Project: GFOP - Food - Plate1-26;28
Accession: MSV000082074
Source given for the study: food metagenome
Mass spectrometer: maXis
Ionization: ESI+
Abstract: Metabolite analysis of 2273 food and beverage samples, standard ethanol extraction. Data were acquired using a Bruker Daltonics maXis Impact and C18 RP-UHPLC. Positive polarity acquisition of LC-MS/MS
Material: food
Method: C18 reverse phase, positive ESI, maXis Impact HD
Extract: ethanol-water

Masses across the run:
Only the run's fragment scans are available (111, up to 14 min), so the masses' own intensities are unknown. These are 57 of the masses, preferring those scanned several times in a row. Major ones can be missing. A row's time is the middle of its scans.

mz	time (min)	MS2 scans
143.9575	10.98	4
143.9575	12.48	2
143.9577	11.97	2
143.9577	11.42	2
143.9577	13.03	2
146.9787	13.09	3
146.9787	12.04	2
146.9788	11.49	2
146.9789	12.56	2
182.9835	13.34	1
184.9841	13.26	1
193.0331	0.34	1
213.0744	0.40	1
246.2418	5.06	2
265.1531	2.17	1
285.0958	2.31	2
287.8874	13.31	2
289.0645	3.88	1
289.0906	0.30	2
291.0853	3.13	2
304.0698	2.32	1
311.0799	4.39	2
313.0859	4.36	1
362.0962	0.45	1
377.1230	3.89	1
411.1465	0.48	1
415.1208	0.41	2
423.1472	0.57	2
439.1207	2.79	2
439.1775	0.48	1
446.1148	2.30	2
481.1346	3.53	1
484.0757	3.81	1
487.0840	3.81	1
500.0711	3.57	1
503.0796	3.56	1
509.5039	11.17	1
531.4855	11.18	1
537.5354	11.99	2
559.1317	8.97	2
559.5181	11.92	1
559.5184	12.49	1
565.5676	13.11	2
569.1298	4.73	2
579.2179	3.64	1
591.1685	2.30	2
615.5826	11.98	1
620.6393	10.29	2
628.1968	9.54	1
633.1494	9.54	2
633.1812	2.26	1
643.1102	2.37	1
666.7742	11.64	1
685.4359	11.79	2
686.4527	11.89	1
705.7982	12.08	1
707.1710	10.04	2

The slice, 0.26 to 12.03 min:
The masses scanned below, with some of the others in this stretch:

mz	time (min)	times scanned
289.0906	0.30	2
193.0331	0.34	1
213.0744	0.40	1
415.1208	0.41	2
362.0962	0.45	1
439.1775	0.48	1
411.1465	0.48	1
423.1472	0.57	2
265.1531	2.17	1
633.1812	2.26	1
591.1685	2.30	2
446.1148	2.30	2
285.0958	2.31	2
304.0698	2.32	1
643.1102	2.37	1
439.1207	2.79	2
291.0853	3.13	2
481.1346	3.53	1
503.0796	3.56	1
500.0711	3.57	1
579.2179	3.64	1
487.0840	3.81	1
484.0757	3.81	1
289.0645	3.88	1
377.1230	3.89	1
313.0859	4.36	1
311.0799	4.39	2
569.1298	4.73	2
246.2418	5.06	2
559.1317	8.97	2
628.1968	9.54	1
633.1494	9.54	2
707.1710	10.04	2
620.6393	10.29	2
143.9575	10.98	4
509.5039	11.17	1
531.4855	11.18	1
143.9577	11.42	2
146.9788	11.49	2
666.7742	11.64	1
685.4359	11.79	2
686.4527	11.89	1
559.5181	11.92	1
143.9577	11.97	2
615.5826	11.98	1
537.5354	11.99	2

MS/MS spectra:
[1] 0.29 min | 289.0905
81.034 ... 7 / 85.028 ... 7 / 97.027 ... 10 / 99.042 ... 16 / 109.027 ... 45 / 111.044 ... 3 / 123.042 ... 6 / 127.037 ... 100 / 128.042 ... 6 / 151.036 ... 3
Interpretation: Ion formula C12H17O8+; adduct and structure open. This scan alone may not settle the call. Some main peaks are unassigned, so the spectrum may be mixed.

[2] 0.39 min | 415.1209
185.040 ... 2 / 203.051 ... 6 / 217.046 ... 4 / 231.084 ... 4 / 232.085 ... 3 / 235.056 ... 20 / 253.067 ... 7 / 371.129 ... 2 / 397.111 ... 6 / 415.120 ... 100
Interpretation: Neutral losses: H2O to 397.111, C6H10O5 to 253.067, C6H12O6 to 235.056.

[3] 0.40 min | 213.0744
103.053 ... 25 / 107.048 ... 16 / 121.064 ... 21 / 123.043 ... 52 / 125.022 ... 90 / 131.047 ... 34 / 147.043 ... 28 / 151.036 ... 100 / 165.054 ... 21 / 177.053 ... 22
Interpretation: Ion formula C10H13O5+; adduct and structure open. Another ion of the same compound would help confirm this.

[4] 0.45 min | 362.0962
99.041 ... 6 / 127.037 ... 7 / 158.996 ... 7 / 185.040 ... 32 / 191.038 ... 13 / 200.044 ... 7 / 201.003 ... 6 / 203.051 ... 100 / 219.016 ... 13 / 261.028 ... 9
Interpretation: Ranked ion formulas (unconfirmed): C14H17N3NaO7+, score 0.13.

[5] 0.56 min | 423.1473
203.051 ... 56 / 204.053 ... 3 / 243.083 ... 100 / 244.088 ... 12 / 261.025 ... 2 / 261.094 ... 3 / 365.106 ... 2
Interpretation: Neutral losses: C6H12O6 to 243.083. Ranked ion formulas (unconfirmed): C13H31N2O9S2+, score 0.09.

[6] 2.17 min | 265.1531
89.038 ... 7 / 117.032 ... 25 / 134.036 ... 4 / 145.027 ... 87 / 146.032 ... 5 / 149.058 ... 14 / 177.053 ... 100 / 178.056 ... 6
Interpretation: Ion formula probably C14H21N2O3+. This scan alone may not settle the call. Some main peaks are unassigned, so the spectrum may be mixed.

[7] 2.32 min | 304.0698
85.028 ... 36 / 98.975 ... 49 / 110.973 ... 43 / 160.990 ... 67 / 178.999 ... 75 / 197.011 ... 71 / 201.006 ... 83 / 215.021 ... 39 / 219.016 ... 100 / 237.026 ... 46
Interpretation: Likely metal adduct ion. (p = 0.57)

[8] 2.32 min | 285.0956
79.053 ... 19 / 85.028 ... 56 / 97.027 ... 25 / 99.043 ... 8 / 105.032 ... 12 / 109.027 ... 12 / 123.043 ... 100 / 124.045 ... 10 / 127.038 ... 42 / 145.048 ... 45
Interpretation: Neutral losses: C6H10O5 to 123.043, C6H12O6 to 105.032. Small ions: 85.028 C4H5O2+.

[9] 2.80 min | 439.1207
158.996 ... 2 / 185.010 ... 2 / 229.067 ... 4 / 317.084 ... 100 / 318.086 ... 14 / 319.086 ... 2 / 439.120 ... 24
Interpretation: Tentatively O=C(OC1OC(COC2OCC(O)C(O)C2O)C(O)C(O)C1O)c1ccccc1 or a related isomer (C18H24O11, [M+Na]+). (p = 0.51). Class: Organooxygen compounds.
Peak formulas, by exact mass: 439.120 C18H24NaO11+ (precursor); 317.084 C11H18NaO9+
Ranked candidates for C18H24O11 [M+Na]+: O=C(OC1OC(COC2OCC(O)C(O)C2O)C(O)C(O)C1O)c1ccccc1 31%; Paeonicluside, O=Cc1ccccc1OC1OC(COC2OCC(O)C(O)C2O)C(O)C(O)C1O 5%; O=C(OC1OC(COC2OCC(O)(CO)C2O)C(O)C(O)C1O)c1ccccc1 (in silico) 4%; other 60%

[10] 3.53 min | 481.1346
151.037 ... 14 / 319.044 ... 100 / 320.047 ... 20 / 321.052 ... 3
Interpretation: Ion C22H25O12+, likely [M+H]+ of C22H24O12; structure open. This scan alone may not settle the call. (p = 0.80).
Peak formulas, by exact mass: 319.044 C15H11O8+

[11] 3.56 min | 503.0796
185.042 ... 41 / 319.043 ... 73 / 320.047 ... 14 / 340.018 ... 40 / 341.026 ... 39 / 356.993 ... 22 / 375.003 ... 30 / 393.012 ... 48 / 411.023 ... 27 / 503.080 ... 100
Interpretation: Likely Myricetin-3-O-galactoside, O=c1c(OC2OC(CO)C(O)C(O)C2O)c(-c2cc(O)c(O)c(O)c2)oc2cc(O)cc(O)c12 or a close isomer (C21H20O13, [M+Na]+). (p = 0.75). Class: Flavonoids.
Peak formulas, by exact mass: 503.080 C21H20NaO13+ (precursor); 341.026 C15H10NaO8+; 340.018 C15H9NaO8+•; 185.042 C6H10NaO5+

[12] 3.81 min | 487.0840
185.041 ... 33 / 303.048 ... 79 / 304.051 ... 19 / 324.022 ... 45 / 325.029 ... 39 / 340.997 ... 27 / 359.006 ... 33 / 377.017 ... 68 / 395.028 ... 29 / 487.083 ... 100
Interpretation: [M+Na]+ of C21H20O12: Hyperoside, O=c1c(OC2OC(CO)C(O)C(O)C2O)c(-c2ccc(O)c(O)c2)oc2cc(O)cc(O)c12, or an isomer much like it.

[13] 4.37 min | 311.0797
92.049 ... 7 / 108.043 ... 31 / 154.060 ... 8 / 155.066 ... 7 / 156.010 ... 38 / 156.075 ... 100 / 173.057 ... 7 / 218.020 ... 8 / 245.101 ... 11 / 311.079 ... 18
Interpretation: Ion formula probably C12H15N4O4S+. This scan alone may not settle the call. Some main peaks are unassigned, so the spectrum may be mixed.

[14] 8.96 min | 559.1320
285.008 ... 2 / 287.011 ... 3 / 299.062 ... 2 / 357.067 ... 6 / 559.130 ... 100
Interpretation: Likely siloxane background ion. This scan alone may not settle the call. (p = 0.93)

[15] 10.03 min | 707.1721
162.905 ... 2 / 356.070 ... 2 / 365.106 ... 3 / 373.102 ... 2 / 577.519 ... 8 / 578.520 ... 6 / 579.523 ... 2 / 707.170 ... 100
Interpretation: Likely siloxane background ion. This scan alone may not settle the call. (p = 0.93)

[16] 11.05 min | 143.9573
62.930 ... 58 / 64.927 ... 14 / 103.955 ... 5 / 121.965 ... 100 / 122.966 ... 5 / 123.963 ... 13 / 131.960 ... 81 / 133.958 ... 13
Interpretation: Likely inorganic or metal-containing ion. (p = 0.80)

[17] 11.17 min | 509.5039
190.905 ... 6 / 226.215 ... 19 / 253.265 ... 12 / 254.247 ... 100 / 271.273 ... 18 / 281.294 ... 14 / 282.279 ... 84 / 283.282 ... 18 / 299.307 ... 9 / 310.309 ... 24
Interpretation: Tentatively N-[2-(tetradecanoylamino)ethyl]hexadecanamide, CCCCCCCCCCCCCCCC(=O)NCCNC(=O)CCCCCCCCCCCCC or a related isomer (C32H64N2O2, [M+H]+). (p = 0.50). Class: Fatty Acyls.
Peak formulas, by exact mass: 310.309 C20H40NO+; 299.307 C18H39N2O+; 282.279 C18H36NO+; 281.294 C18H37N2+; 271.273 C16H35N2O+; 254.247 C16H32NO+; 253.265 C16H33N2+; 226.215 C14H28NO+

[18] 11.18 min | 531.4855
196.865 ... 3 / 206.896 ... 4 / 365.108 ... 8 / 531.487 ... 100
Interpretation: Comes out with scan 17, and together they fit one molecule, C32H64N2O2, as [M+H]+ there and [M+Na]+ here. So this ion is probably C32H64N2NaO2+.

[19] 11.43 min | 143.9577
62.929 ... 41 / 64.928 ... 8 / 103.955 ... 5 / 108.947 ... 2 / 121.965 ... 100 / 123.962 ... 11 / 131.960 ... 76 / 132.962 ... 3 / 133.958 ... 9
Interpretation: Likely inorganic or metal-containing ion. (p = 0.80)

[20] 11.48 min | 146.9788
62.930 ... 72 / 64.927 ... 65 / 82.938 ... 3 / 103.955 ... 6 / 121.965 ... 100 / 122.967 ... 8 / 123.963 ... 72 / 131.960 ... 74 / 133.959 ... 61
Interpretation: Likely inorganic or metal-containing ion. (p = 0.80)

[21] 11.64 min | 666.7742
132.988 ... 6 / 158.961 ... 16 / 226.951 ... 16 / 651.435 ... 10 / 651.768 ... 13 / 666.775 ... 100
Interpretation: Likely inorganic or metal-containing ion. (p = 0.80)

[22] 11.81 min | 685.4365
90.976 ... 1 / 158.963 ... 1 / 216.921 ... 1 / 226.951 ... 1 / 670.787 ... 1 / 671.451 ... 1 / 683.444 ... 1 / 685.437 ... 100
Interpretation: Ion formula probably C42H63NaO4P+. Another ion of the same compound would help confirm this.

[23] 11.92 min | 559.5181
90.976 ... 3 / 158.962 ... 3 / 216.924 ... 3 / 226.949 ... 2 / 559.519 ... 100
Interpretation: Ion formula C34H68N2NaO2+; adduct and structure open. Another ion of the same compound would help confirm this.

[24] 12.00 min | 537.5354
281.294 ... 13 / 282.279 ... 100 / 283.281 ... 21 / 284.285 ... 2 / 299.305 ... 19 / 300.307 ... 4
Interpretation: Tentatively N-[2-(hexadecanoylamino)ethyl]hexadecanamide, CCCCCCCCCCCCCCCC(=O)NCCNC(=O)CCCCCCCCCCCCCCC or a related isomer (C34H68N2O2, [M+H]+). (p = 0.68). Class: Fatty Acyls.
Peak formulas, by exact mass: 299.305 C18H39N2O+; 282.279 C18H36NO+; 281.294 C18H37N2+

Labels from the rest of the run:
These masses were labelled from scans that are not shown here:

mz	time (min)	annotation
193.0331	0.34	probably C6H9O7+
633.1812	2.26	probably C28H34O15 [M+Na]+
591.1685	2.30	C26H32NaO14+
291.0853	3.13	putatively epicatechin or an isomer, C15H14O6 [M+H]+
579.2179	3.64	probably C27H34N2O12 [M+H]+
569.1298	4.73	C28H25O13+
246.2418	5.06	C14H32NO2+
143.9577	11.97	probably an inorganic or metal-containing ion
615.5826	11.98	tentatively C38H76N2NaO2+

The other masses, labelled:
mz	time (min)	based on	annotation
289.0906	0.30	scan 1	probably C12H17O8+ (the spectrum may be mixed)
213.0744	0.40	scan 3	probably C10H13O5+
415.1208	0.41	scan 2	no label
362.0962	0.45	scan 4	no label
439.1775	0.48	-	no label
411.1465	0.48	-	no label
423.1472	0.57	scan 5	no label
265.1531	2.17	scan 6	tentatively C14H21N2O3+ (the spectrum may be mixed)
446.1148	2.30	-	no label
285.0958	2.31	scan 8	no label
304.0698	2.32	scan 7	probably a metal adduct ion
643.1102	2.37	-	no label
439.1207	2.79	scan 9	tentatively O=C(OC1OC(COC2OCC(O)C(O)C2O)C(O)C(O)C1O)c1ccccc1 or an isomer, C18H24O11 [M+Na]+
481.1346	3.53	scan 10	probably C22H24O12 [M+H]+
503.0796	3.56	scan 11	likely Myricetin-3-O-galactoside or an isomer, C21H20O13 [M+Na]+
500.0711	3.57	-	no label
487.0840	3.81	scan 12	likely Hyperoside or an isomer, C21H20O12 [M+Na]+
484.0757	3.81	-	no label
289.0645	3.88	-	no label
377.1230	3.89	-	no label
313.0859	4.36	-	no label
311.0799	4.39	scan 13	tentatively C12H15N4O4S+ (the spectrum may be mixed)
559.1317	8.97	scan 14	probably a siloxane background ion
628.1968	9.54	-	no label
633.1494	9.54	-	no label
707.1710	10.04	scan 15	probably a siloxane background ion
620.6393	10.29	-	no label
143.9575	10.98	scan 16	probably an inorganic or metal-containing ion
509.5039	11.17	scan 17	tentatively N-[2-(tetradecanoylamino)ethyl]hexadecanamide or an isomer, C32H64N2O2 [M+H]+, usually a lab contaminant
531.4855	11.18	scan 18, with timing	probably [M+Na]+ of the molecule that gives 509.5039 (C32H64N2O2), usually a lab contaminant
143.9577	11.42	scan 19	probably an inorganic or metal-containing ion
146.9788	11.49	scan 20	probably an inorganic or metal-containing ion
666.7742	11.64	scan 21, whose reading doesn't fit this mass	no label
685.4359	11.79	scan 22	tentatively C42H63NaO4P+
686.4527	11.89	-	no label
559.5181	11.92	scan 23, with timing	probably [M+Na]+ of the molecule that gives 537.5354 (tentatively N-[2-(hexadecanoylamino)ethyl]hexadecanamide or an isomer), usually a lab contaminant
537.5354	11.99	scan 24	tentatively N-[2-(hexadecanoylamino)ethyl]hexadecanamide or an isomer, C34H68N2O2 [M+H]+, usually a lab contaminant

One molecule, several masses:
- At 11.17 min, 2 masses probably come from one molecule, tentatively N-[2-(tetradecanoylamino)ethyl]hexadecanamide or an isomer (C32H64N2O2), usually a lab contaminant: 509.5039 [M+H]+ and 531.4855 [M+Na]+.
- At 11.99 min, 2 masses probably come from one molecule, tentatively N-[2-(hexadecanoylamino)ethyl]hexadecanamide or an isomer (C34H68N2O2), usually a lab contaminant: 537.5354 [M+H]+ and 559.5181 [M+Na]+.